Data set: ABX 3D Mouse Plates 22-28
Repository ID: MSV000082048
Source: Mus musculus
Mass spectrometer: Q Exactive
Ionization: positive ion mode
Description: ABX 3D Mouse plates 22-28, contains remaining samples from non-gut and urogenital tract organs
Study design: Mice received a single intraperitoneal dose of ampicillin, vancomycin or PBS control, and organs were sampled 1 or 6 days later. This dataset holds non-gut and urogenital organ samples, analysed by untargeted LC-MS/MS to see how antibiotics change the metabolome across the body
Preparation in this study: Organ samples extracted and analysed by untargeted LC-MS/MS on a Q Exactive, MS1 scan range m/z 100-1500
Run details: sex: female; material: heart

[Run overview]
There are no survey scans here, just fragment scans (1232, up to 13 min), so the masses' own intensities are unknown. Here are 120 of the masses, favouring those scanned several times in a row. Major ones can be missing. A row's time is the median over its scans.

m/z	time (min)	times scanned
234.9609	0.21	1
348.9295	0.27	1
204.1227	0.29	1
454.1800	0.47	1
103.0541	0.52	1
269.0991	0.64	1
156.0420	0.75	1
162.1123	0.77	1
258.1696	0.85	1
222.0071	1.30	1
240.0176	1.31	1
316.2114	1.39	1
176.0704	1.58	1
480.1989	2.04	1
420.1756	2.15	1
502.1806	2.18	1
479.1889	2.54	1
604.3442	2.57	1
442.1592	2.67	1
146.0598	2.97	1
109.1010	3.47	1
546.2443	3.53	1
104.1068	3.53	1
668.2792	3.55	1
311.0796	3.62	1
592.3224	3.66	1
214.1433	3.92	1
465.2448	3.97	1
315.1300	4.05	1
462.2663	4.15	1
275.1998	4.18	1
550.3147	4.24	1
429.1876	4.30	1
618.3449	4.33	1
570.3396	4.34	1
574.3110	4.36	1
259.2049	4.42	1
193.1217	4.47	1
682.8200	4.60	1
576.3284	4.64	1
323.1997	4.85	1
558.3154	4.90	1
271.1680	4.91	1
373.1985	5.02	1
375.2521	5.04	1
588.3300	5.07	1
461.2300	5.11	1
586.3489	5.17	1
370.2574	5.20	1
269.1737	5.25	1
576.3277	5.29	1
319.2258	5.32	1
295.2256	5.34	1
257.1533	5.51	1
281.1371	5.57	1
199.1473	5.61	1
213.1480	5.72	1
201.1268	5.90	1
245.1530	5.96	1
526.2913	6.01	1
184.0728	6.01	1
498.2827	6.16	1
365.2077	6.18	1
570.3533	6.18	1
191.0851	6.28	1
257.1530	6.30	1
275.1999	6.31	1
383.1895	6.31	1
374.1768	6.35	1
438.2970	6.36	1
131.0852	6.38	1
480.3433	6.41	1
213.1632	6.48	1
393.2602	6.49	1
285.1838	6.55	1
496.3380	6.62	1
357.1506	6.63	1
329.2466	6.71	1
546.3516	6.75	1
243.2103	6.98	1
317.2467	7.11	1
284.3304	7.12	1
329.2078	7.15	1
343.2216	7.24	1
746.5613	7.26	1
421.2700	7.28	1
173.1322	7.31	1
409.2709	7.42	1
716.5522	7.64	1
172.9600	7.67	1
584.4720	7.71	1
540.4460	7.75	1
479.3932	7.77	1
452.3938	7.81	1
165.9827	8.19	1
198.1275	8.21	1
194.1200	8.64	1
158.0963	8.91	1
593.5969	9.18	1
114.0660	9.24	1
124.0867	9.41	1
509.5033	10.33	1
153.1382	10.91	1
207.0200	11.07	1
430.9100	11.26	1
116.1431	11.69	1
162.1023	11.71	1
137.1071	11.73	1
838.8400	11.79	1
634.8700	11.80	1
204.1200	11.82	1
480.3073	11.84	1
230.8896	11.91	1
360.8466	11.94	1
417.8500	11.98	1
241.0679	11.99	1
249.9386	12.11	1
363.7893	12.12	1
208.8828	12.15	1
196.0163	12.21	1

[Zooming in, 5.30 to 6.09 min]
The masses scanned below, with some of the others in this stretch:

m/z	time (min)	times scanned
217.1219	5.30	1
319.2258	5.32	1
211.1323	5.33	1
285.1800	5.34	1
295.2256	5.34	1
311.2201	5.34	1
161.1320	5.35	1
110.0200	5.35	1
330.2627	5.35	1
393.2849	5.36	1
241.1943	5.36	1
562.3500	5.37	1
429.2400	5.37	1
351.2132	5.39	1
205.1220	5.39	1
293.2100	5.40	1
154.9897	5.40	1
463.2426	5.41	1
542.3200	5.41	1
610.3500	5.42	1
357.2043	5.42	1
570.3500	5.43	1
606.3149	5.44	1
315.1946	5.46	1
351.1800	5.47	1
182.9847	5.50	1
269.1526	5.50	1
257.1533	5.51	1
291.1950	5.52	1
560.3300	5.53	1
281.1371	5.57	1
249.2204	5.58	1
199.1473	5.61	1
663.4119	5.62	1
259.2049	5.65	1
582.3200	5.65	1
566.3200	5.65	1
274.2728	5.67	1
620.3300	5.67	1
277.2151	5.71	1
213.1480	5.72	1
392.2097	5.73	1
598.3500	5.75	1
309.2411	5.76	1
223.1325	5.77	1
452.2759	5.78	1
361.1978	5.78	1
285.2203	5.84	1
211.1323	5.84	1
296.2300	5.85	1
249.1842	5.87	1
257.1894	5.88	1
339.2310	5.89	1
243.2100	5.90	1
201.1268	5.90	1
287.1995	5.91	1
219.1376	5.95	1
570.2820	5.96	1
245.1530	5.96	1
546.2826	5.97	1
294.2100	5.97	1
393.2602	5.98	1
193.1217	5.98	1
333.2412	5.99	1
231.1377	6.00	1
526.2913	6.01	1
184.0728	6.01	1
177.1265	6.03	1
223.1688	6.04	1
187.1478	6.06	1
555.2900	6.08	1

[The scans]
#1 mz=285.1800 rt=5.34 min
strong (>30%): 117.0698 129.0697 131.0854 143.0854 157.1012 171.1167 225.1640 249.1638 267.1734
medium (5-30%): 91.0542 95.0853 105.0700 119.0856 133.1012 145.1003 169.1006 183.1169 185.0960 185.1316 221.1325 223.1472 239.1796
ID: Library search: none. No formula scored well. Fragments with one fitting formula: 145.1003 C11H13+, 133.1012 C10H13+, 119.0856 C9H11+, 105.0700 C8H9+, 95.0853 C7H11+, 91.0542 C7H7+. Often a marker: 91.0542 (benzyl or tropylium); isomers are possible.

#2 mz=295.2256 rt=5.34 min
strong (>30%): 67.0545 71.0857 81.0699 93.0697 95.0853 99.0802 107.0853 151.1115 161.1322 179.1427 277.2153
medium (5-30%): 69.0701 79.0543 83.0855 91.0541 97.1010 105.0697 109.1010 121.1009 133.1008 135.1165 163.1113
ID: Composition C18H31O3+; not identified further.
Fragment ions:
  m/z 67.0545 C5H7+
  m/z 69.0701 C5H9+
  m/z 71.0857 C5H11+
  m/z 79.0543 C6H7+
  m/z 81.0699 C6H9+
  m/z 83.0855 C6H11+
  m/z 91.0541 C7H7+
  m/z 93.0697 C7H9+
  m/z 95.0853 C7H11+
  m/z 97.1010 C7H13+ (C11H18O3 lost)
  m/z 99.0802 C6H11O+ (C12H20O2 lost)
  m/z 105.0697 C8H9+ (C10H22O3 lost)
  m/z 107.0853 C8H11+ (C10H20O3 lost)
  m/z 109.1010 C8H13+ (C10H18O3 lost)
  m/z 121.1009 C9H13+ (C9H18O3 lost)
  m/z 133.1008 C10H13+ (C8H18O3 lost)
  m/z 135.1165 C10H15+ (C8H16O3 lost)
  m/z 151.1115 C10H15O+ (C8H16O2 lost)
  m/z 161.1322 C12H17+ (C6H14O3 lost)
  m/z 163.1113 C11H15O+ (C7H16O2 lost)
  m/z 179.1427 C12H19O+ (C6H12O2 lost)
  m/z 277.2153 C18H29O2+ (H2O lost)

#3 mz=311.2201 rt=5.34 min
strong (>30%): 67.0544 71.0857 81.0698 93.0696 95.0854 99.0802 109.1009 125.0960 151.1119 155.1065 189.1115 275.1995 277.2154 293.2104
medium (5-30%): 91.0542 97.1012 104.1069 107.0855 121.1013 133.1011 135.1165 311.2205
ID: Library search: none. No formula scored well. Precursor loses H2O to 293.2104, 2 H2O to 275.1995. Fragments with one fitting formula: 155.1065 C9H15O2+, 151.1119 C10H15O+, 135.1165 C10H15+, 133.1011 C10H13+, 125.0960 C8H13O+, 121.1013 C9H13+, 109.1009 C8H13+, 107.0855 C8H11+, 104.1069 C5H14NO+, 99.0802 C6H11O+, 97.1012 C7H13+, 95.0854 C7H11+, 93.0696 C7H9+, 91.0542 C7H7+, 81.0698 C6H9+, 71.0857 C5H11+, 67.0544 C5H7+. Often a marker: 104.1069 (choline), 91.0542 (benzyl or tropylium); isomers are possible.

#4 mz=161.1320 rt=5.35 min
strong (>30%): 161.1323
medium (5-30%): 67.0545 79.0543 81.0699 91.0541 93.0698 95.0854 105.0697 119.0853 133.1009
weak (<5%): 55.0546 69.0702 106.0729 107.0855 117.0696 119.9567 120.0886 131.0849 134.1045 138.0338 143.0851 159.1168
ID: Composition C12H17+; not identified further.
Fragment ions:
  m/z 55.0546 C4H7+ (C8H10 lost)
  m/z 67.0545 C5H7+ (C7H10 lost)
  m/z 69.0702 C5H9+ (C7H8 lost)
  m/z 79.0543 C6H7+ (C6H10 lost)
  m/z 81.0699 C6H9+ (C6H8 lost)
  m/z 91.0541 C7H7+ (C5H10 lost)
  m/z 93.0698 C7H9+ (C5H8 lost)
  m/z 95.0854 C7H11+ (C5H6 lost)
  m/z 105.0697 C8H9+ (C4H8 lost)
  m/z 107.0855 C8H11+ (C4H6 lost)
  m/z 117.0696 C9H9+ (C3H8 lost)
  m/z 119.0853 C9H11+ (C3H6 lost)
  m/z 133.1009 C10H13+ (C2H4 lost)
  m/z 161.1323 C12H17+ precursor

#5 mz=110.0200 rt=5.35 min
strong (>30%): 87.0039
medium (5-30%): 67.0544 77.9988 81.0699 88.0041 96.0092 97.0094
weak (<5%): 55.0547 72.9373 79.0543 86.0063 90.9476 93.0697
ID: Reads as inorganic or metal-containing ion. This scan alone may not settle the call.

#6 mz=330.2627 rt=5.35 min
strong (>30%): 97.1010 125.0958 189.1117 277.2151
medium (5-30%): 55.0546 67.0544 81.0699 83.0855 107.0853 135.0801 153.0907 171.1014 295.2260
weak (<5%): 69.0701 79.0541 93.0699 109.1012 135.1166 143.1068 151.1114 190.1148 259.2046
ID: Composition C18H36NO4+; not identified further.
Fragment ions:
  m/z 55.0546 C4H7+
  m/z 67.0544 C5H7+
  m/z 81.0699 C6H9+
  m/z 83.0855 C6H11+
  m/z 93.0699 C7H9+
  m/z 97.1010 C7H13+
  m/z 107.0853 C8H11+
  m/z 109.1012 C8H13+
  m/z 125.0958 C8H13O+
  m/z 135.0801 C9H11O+
  m/z 143.1068 C8H15O2+ (C10H21NO2 lost)
  m/z 151.1114 C10H15O+
  m/z 153.0907 C9H13O2+
  m/z 171.1014 C9H15O3+ (C9H21NO lost)
  m/z 189.1117 C9H17O4+ (C9H19N lost)
  m/z 277.2151 C18H29O2+ (2 H2O + NH3 lost)
  m/z 295.2260 C18H31O3+ (H2O + NH3 lost)

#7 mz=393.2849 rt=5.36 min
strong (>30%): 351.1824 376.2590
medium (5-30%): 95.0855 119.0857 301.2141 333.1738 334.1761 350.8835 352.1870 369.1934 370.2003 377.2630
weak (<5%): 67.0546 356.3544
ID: Best ion formula, uncertain: C21H37N4O3+. This scan alone may not settle the call.
Fragment ions:
  m/z 67.0546 C5H7+
  m/z 95.0855 C7H11+
  m/z 119.0857 C9H11+
  m/z 376.2590 C21H34N3O3+ (NH3 lost)

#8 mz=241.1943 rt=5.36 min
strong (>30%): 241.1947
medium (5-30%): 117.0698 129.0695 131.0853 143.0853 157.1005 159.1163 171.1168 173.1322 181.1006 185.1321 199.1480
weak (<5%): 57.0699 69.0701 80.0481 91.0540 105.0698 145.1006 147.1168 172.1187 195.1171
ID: Composition C18H25+; not identified further.
Fragment ions:
  m/z 57.0699 C4H9+ (C14H16 lost)
  m/z 69.0701 C5H9+ (C13H16 lost)
  m/z 91.0540 C7H7+ (C11H18 lost)
  m/z 105.0698 C8H9+ (C10H16 lost)
  m/z 117.0698 C9H9+ (C9H16 lost)
  m/z 129.0695 C10H9+ (C8H16 lost)
  m/z 131.0853 C10H11+ (C8H14 lost)
  m/z 143.0853 C11H11+ (C7H14 lost)
  m/z 145.1006 C11H13+ (C7H12 lost)
  m/z 147.1168 C11H15+ (C7H10 lost)
  m/z 157.1005 C12H13+ (C6H12 lost)
  m/z 159.1163 C12H15+ (C6H10 lost)
  m/z 171.1168 C13H15+ (C5H10 lost)
  m/z 173.1322 C13H17+ (C5H8 lost)
  m/z 185.1321 C14H17+ (C4H8 lost)
  m/z 199.1480 C15H19+ (C3H6 lost)
  m/z 241.1947 C18H25+ precursor

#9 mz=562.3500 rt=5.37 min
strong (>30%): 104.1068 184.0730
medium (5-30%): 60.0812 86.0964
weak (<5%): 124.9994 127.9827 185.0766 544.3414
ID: Probably PC 20:2, C28H52NO8P, as [M+H]+.
Fragment ions:
  m/z 60.0812 C3H10N+
  m/z 86.0964 C5H12N+
  m/z 104.1068 C5H14NO+
  m/z 124.9994 C2H6O4P+
  m/z 184.0730 C5H15NO4P+

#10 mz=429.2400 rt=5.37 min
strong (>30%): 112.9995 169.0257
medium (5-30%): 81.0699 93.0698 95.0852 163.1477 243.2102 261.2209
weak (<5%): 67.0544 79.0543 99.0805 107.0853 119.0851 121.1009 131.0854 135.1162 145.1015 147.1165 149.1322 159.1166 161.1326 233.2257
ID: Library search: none. Candidate ion formulas, none certain: C22H38O6P+ 0.32. Fragments with one fitting formula: 163.1477 C12H19+, 95.0852 C7H11+, 93.0698 C7H9+, 81.0699 C6H9+.

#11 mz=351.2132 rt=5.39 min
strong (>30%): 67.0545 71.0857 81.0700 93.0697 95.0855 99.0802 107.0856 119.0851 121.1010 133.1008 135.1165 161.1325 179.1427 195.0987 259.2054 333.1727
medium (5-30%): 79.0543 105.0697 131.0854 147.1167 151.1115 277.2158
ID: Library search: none. No formula scored well. Fragments with one fitting formula: 161.1325 C12H17+, 151.1115 C10H15O+, 147.1167 C11H15+, 135.1165 C10H15+, 133.1008 C10H13+, 131.0854 C10H11+, 121.1010 C9H13+, 119.0851 C9H11+, 107.0856 C8H11+, 105.0697 C8H9+, 99.0802 C6H11O+, 95.0855 C7H11+, 93.0697 C7H9+, 81.0700 C6H9+, 79.0543 C6H7+, 71.0857 C5H11+, 67.0545 C5H7+.

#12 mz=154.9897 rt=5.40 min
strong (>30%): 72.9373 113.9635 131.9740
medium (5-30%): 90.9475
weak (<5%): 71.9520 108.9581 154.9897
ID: Reads as inorganic or metal-containing ion.

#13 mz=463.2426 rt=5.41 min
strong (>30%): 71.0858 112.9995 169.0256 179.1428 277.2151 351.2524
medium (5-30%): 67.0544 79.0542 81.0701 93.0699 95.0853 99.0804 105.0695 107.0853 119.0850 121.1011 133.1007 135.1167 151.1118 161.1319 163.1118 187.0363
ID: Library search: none. Candidate ion formulas, none certain: C22H40O8P+ 0.19. Fragments with one fitting formula: 163.1118 C11H15O+, 161.1319 C12H17+, 151.1118 C10H15O+, 135.1167 C10H15+, 133.1007 C10H13+, 121.1011 C9H13+, 119.0850 C9H11+, 107.0853 C8H11+, 105.0695 C8H9+, 99.0804 C6H11O+, 95.0853 C7H11+, 93.0699 C7H9+, 81.0701 C6H9+, 79.0542 C6H7+, 71.0858 C5H11+, 67.0544 C5H7+.

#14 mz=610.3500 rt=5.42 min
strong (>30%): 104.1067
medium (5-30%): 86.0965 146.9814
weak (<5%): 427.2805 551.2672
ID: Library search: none. No formula scored well. Fragments with one fitting formula: 104.1067 C5H14NO+, 86.0965 C5H12N+. Often a marker: 104.1067 (choline); isomers are possible.

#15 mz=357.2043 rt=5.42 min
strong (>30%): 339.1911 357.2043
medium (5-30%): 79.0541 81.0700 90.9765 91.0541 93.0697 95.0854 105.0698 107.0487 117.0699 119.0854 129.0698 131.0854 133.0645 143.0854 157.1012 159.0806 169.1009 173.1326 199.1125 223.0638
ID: Best ion formula, uncertain: C22H29O4+.
Fragment ions:
  m/z 79.0541 C6H7+
  m/z 81.0700 C6H9+
  m/z 91.0541 C7H7+
  m/z 93.0697 C7H9+
  m/z 95.0854 C7H11+
  m/z 105.0698 C8H9+
  m/z 107.0487 C7H7O+
  m/z 117.0699 C9H9+
  m/z 119.0854 C9H11+
  m/z 129.0698 C10H9+
  m/z 131.0854 C10H11+
  m/z 133.0645 C9H9O+
  m/z 143.0854 C11H11+
  m/z 157.1012 C12H13+
  m/z 159.0806 C11H11O+ (C11H18O3 lost)
  m/z 169.1009 C13H13+ (C9H16O4 lost)
  m/z 173.1326 C13H17+ (C9H12O4 lost)
  m/z 357.2043 C22H29O4+ precursor
Structure candidates for C22H30O5 [M+H-H2O]+, most likely first:
  Cicaprost, CCC#CCC(C)C(O)C#CC1C(O)CC2CC(=CCOCC(=O)O)CC21, p=0.11
  something else, p=0.89

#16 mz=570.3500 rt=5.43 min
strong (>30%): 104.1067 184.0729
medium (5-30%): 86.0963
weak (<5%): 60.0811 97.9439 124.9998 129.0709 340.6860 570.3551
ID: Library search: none. Candidate ion formulas, none certain: C30H49N3NaO6+ 0.29. Fragments with one fitting formula: 104.1067 C5H14NO+, 86.0963 C5H12N+. Often a marker: 104.1067 (choline); isomers are possible.

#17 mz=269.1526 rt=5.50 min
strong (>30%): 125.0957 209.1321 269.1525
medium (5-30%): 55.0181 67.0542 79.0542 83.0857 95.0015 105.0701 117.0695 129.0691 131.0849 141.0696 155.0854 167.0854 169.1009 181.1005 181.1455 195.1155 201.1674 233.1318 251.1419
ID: Composition C18H21O2+; not identified further.
Fragment ions:
  m/z 55.0181 C3H3O+
  m/z 67.0542 C5H7+
  m/z 79.0542 C6H7+ (C12H14O2 lost)
  m/z 83.0857 C6H11+ (C12H10O2 lost)
  m/z 105.0701 C8H9+ (C10H12O2 lost)
  m/z 117.0695 C9H9+ (C9H12O2 lost)
  m/z 125.0957 C8H13O+ (C10H8O lost)
  m/z 129.0691 C10H9+ (C8H12O2 lost)
  m/z 131.0849 C10H11+ (C8H10O2 lost)
  m/z 141.0696 C11H9+ (C7H12O2 lost)
  m/z 155.0854 C12H11+ (C6H10O2 lost)
  m/z 167.0854 C13H11+ (C5H10O2 lost)
  m/z 169.1009 C13H13+ (C5H8O2 lost)
  m/z 181.1005 C14H13+ (C4H8O2 lost)
  m/z 209.1321 C16H17+ (C2H4O2 lost)
  m/z 233.1318 C18H17+ (2 H2O lost)
  m/z 251.1419 C18H19O+ (H2O lost)
  m/z 269.1525 C18H21O2+ precursor

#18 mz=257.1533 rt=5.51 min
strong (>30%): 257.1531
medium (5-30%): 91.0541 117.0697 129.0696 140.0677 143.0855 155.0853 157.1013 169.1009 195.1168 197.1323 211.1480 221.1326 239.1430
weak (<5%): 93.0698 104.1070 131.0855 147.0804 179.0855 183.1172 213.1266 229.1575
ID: Composition C17H21O2+; not identified further.
Fragment ions:
  m/z 91.0541 C7H7+ (C10H14O2 lost)
  m/z 93.0698 C7H9+ (C10H12O2 lost)
  m/z 117.0697 C9H9+ (C8H12O2 lost)
  m/z 129.0696 C10H9+ (C7H12O2 lost)
  m/z 131.0855 C10H11+ (C7H10O2 lost)
  m/z 143.0855 C11H11+ (C6H10O2 lost)
  m/z 147.0804 C10H11O+ (C7H10O lost)
  m/z 155.0853 C12H11+ (C5H10O2 lost)
  m/z 157.1013 C12H13+ (C5H8O2 lost)
  m/z 169.1009 C13H13+ (C4H8O2 lost)
  m/z 179.0855 C14H11+
  m/z 183.1172 C14H15+ (C3H6O2 lost)
  m/z 195.1168 C15H15+ (C2H6O2 lost)
  m/z 197.1323 C15H17+ (C2H4O2 lost)
  m/z 211.1480 C16H19+ (CH2O2 lost)
  m/z 213.1266 C15H17O+ (C2H4O lost)
  m/z 221.1326 C17H17+ (2 H2O lost)
  m/z 229.1575 C16H21O+ (CO lost)
  m/z 239.1430 C17H19O+ (H2O lost)
  m/z 257.1531 C17H21O2+ precursor

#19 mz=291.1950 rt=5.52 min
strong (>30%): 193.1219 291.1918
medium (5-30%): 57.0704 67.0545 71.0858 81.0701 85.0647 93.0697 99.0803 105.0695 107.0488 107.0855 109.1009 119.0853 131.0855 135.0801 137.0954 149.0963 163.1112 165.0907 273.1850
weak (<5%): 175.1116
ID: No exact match. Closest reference: FA 18:3;O ([M+H-H2O]+ 277.2162), shifted by +13.9793 (+O -H2). Ion formula C18H27O3+. The link is tentative.
Fragment ions:
  m/z 57.0704 C4H9+
  m/z 67.0545 C5H7+
  m/z 71.0858 C5H11+
  m/z 81.0701 C6H9+
  m/z 85.0647 C5H9O+
  m/z 93.0697 C7H9+ (C11H18O3 lost)
  m/z 99.0803 C6H11O+ (C12H16O2 lost)
  m/z 105.0695 C8H9+ (C10H18O3 lost)
  m/z 107.0488 C7H7O+ (C11H20O2 lost)
  m/z 107.0855 C8H11+ (C10H16O3 lost)
  m/z 109.1009 C8H13+ (C10H14O3 lost)
  m/z 119.0853 C9H11+ (C9H16O3 lost)
  m/z 131.0855 C10H11+ (C8H16O3 lost)
  m/z 135.0801 C9H11O+ (C9H16O2 lost)
  m/z 137.0954 C9H13O+ (C9H14O2 lost)
  m/z 149.0963 C10H13O+ (C8H14O2 lost)
  m/z 163.1112 C11H15O+ (C7H12O2 lost)
  m/z 165.0907 C10H13O2+ (C8H14O lost)
  m/z 175.1116 C12H15O+ (C6H12O2 lost)
  m/z 193.1219 C12H17O2+ (C6H10O lost)
  m/z 273.1850 C18H25O2+ (H2O lost)
  m/z 291.1918 C18H27O3+ precursor

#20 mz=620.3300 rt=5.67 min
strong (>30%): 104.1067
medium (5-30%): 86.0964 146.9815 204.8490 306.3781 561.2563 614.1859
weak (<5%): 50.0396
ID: Best ion formula, uncertain: C31H52NNaO8P+.
Fragment ions:
  m/z 86.0964 C5H12N+
  m/z 104.1067 C5H14NO+
  m/z 146.9815 C2H5NaO4P+
  m/z 561.2563 C28H43NaO8P+ (C3H9N lost)

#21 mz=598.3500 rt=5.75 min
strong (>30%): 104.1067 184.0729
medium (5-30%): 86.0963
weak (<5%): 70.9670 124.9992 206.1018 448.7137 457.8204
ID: Best ion formula, uncertain: C31H53NO8P+.
Fragment ions:
  m/z 86.0963 C5H12N+
  m/z 104.1067 C5H14NO+
  m/z 124.9992 C2H6O4P+
  m/z 184.0729 C5H15NO4P+

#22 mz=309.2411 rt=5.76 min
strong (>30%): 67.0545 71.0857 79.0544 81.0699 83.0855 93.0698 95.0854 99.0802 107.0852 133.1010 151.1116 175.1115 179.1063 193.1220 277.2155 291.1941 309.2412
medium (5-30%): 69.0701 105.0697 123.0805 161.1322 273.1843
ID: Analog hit: FA 18:2 | [M+H-H2O]+ | delta +46.0055 | +CH2O2. That gives C19H33O3+. The link is tentative.
Fragment ions:
  m/z 67.0545 C5H7+
  m/z 69.0701 C5H9+
  m/z 71.0857 C5H11+
  m/z 79.0544 C6H7+
  m/z 81.0699 C6H9+
  m/z 83.0855 C6H11+
  m/z 93.0698 C7H9+
  m/z 95.0854 C7H11+
  m/z 99.0802 C6H11O+
  m/z 105.0697 C8H9+
  m/z 107.0852 C8H11+
  m/z 123.0805 C8H11O+ (C11H22O2 lost)
  m/z 133.1010 C10H13+ (C9H20O3 lost)
  m/z 161.1322 C12H17+ (C7H16O3 lost)
  m/z 179.1063 C11H15O2+ (C8H18O lost)
  m/z 193.1220 C12H17O2+ (C7H16O lost)
  m/z 309.2412 C19H33O3+ precursor

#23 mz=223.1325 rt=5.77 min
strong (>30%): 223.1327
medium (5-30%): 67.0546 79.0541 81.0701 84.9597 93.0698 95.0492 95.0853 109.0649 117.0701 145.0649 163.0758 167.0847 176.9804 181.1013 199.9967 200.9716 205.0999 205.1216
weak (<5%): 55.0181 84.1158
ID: Composition C13H19O3+; not identified further.
Fragment ions:
  m/z 55.0181 C3H3O+ (C10H16O2 lost)
  m/z 67.0546 C5H7+ (C8H12O3 lost)
  m/z 79.0541 C6H7+ (C7H12O3 lost)
  m/z 81.0701 C6H9+ (C7H10O3 lost)
  m/z 93.0698 C7H9+ (C6H10O3 lost)
  m/z 95.0492 C6H7O+ (C7H12O2 lost)
  m/z 95.0853 C7H11+ (C6H8O3 lost)
  m/z 109.0649 C7H9O+ (C6H10O2 lost)
  m/z 117.0701 C9H9+ (C4H10O3 lost)
  m/z 145.0649 C10H9O+
  m/z 163.0758 C10H11O2+ (C3H8O lost)
  m/z 205.1216 C13H17O2+ (H2O lost)
  m/z 223.1327 C13H19O3+ precursor

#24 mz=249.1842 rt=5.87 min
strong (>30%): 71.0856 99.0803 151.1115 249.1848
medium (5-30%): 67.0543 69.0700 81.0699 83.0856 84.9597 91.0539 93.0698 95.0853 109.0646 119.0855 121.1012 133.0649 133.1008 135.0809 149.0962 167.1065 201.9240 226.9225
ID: A weak lead: FA 16:3;O, C16H26O3, [M+H-H2O]+.
Fragment ions:
  m/z 67.0543 C5H7+ (C11H18O2 lost)
  m/z 69.0700 C5H9+ (C11H16O2 lost)
  m/z 71.0856 C5H11+ (C11H14O2 lost)
  m/z 81.0699 C6H9+ (C10H16O2 lost)
  m/z 83.0856 C6H11+ (C10H14O2 lost)
  m/z 91.0539 C7H7+ (C9H18O2 lost)
  m/z 93.0698 C7H9+ (C9H16O2 lost)
  m/z 95.0853 C7H11+ (C9H14O2 lost)
  m/z 99.0803 C6H11O+ (C10H14O lost)
  m/z 109.0646 C7H9O+ (C9H16O lost)
  m/z 119.0855 C9H11+ (C7H14O2 lost)
  m/z 121.1012 C9H13+ (C7H12O2 lost)
  m/z 133.0649 C9H9O+ (C7H16O lost)
  m/z 133.1008 C10H13+ (C6H12O2 lost)
  m/z 135.0809 C9H11O+ (C7H14O lost)
  m/z 149.0962 C10H13O+ (C6H12O lost)
  m/z 151.1115 C10H15O+ (C6H10O lost)
  m/z 167.1065 C10H15O2+ (C6H10 lost)
  m/z 249.1848 C16H25O2+ precursor

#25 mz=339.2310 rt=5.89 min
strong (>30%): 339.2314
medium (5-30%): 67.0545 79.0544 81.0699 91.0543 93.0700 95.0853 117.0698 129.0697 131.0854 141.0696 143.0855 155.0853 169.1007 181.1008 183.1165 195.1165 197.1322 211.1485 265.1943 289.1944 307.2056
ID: Composition C23H31O2+; not identified further.
Fragment ions:
  m/z 67.0545 C5H7+
  m/z 79.0544 C6H7+
  m/z 81.0699 C6H9+
  m/z 91.0543 C7H7+
  m/z 93.0700 C7H9+
  m/z 95.0853 C7H11+
  m/z 117.0698 C9H9+
  m/z 129.0697 C10H9+
  m/z 131.0854 C10H11+
  m/z 141.0696 C11H9+ (C12H22O2 lost)
  m/z 143.0855 C11H11+ (C12H20O2 lost)
  m/z 155.0853 C12H11+ (C11H20O2 lost)
  m/z 169.1007 C13H13+ (C10H18O2 lost)
  m/z 181.1008 C14H13+ (C9H18O2 lost)
  m/z 183.1165 C14H15+ (C9H16O2 lost)
  m/z 195.1165 C15H15+ (C8H16O2 lost)
  m/z 197.1322 C15H17+ (C8H14O2 lost)
  m/z 211.1485 C16H19+ (C7H12O2 lost)
  m/z 265.1943 C20H25+ (C3H6O2 lost)
  m/z 289.1944 C22H25+
  m/z 307.2056 C22H27O+ (CH4O lost)
  m/z 339.2314 C23H31O2+ precursor

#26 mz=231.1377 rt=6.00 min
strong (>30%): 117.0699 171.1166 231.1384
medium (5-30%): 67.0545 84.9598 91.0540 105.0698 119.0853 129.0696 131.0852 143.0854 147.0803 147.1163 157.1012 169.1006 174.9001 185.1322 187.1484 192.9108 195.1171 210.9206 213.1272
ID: Composition C15H19O2+; not identified further.
Fragment ions:
  m/z 67.0545 C5H7+ (C10H12O2 lost)
  m/z 91.0540 C7H7+ (C8H12O2 lost)
  m/z 105.0698 C8H9+ (C7H10O2 lost)
  m/z 117.0699 C9H9+ (C6H10O2 lost)
  m/z 119.0853 C9H11+ (C6H8O2 lost)
  m/z 129.0696 C10H9+ (C5H10O2 lost)
  m/z 131.0852 C10H11+ (C5H8O2 lost)
  m/z 143.0854 C11H11+ (C4H8O2 lost)
  m/z 147.0803 C10H11O+ (C5H8O lost)
  m/z 147.1163 C11H15+ (C4H4O2 lost)
  m/z 157.1012 C12H13+ (C3H6O2 lost)
  m/z 169.1006 C13H13+ (C2H6O2 lost)
  m/z 171.1166 C13H15+ (C2H4O2 lost)
  m/z 185.1322 C14H17+ (CH2O2 lost)
  m/z 187.1484 C14H19+ (CO2 lost)
  m/z 195.1171 C15H15+ (2 H2O lost)
  m/z 213.1272 C15H17O+ (H2O lost)
  m/z 231.1384 C15H19O2+ precursor

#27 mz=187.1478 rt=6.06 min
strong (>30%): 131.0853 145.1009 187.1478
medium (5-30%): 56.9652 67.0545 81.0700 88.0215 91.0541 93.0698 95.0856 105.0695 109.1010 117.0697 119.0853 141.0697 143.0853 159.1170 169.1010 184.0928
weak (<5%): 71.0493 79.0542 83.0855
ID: Composition C14H19+; not identified further.
Fragment ions:
  m/z 67.0545 C5H7+ (C9H12 lost)
  m/z 79.0542 C6H7+ (C8H12 lost)
  m/z 81.0700 C6H9+ (C8H10 lost)
  m/z 83.0855 C6H11+ (C8H8 lost)
  m/z 91.0541 C7H7+ (C7H12 lost)
  m/z 93.0698 C7H9+ (C7H10 lost)
  m/z 95.0856 C7H11+ (C7H8 lost)
  m/z 105.0695 C8H9+ (C6H10 lost)
  m/z 109.1010 C8H13+ (C6H6 lost)
  m/z 117.0697 C9H9+ (C5H10 lost)
  m/z 119.0853 C9H11+ (C5H8 lost)
  m/z 131.0853 C10H11+ (C4H8 lost)
  m/z 143.0853 C11H11+ (C3H8 lost)
  m/z 145.1009 C11H13+ (C3H6 lost)
  m/z 159.1170 C12H15+ (C2H4 lost)
  m/z 187.1478 C14H19+ precursor

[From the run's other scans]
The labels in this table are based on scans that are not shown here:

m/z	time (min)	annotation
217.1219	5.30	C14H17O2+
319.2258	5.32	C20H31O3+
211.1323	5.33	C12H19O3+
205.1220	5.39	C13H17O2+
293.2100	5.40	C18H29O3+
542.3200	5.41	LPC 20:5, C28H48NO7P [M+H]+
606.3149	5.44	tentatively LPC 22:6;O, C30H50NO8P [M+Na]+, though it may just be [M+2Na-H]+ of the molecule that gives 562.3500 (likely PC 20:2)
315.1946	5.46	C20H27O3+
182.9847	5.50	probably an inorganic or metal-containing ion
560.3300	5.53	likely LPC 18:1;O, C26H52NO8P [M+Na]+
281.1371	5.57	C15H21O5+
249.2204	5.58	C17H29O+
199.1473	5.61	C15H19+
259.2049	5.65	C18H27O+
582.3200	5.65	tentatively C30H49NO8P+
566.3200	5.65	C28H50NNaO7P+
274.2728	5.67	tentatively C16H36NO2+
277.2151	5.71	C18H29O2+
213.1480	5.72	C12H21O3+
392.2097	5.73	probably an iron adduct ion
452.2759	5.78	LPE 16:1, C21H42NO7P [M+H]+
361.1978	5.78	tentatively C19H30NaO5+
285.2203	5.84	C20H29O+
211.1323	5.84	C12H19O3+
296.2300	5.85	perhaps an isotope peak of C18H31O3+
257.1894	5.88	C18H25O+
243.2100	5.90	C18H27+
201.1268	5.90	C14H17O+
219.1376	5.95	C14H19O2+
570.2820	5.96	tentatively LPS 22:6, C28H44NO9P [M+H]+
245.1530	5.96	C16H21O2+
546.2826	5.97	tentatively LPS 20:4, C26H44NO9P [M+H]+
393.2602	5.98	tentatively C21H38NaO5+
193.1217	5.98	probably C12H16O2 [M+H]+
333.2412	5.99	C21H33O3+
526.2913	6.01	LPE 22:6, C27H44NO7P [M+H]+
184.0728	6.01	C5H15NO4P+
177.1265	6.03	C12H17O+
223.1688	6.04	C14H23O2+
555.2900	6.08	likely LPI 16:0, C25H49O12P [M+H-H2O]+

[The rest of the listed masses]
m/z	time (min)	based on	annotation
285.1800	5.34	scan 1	unknown
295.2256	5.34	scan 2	C18H31O3+
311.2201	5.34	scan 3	unknown
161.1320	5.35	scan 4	C12H17+
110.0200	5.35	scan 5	probably an inorganic or metal-containing ion
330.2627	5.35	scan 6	C18H36NO4+
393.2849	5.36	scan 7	tentatively C21H37N4O3+
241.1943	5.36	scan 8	C18H25+
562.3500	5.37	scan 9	likely PC 20:2, C28H52NO8P [M+H]+
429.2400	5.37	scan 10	unknown
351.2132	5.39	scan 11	unknown
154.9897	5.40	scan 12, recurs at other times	probably an inorganic or metal-containing ion (perhaps background, or a peak's tail)
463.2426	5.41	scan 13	unknown
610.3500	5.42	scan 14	unknown
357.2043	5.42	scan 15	tentatively C22H29O4+
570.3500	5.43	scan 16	unknown
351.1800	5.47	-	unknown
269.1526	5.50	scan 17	C18H21O2+
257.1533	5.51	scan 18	C17H21O2+
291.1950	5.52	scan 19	C18H27O3+
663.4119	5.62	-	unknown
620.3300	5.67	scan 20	tentatively C31H52NNaO8P+
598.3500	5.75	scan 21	tentatively C31H53NO8P+
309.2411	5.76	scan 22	C19H33O3+
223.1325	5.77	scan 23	C13H19O3+
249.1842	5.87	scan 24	tentatively FA 16:3;O, C16H26O3 [M+H-H2O]+
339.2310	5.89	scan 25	C23H31O2+
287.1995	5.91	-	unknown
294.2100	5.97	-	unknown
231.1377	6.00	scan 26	C15H19O2+
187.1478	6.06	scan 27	C14H19+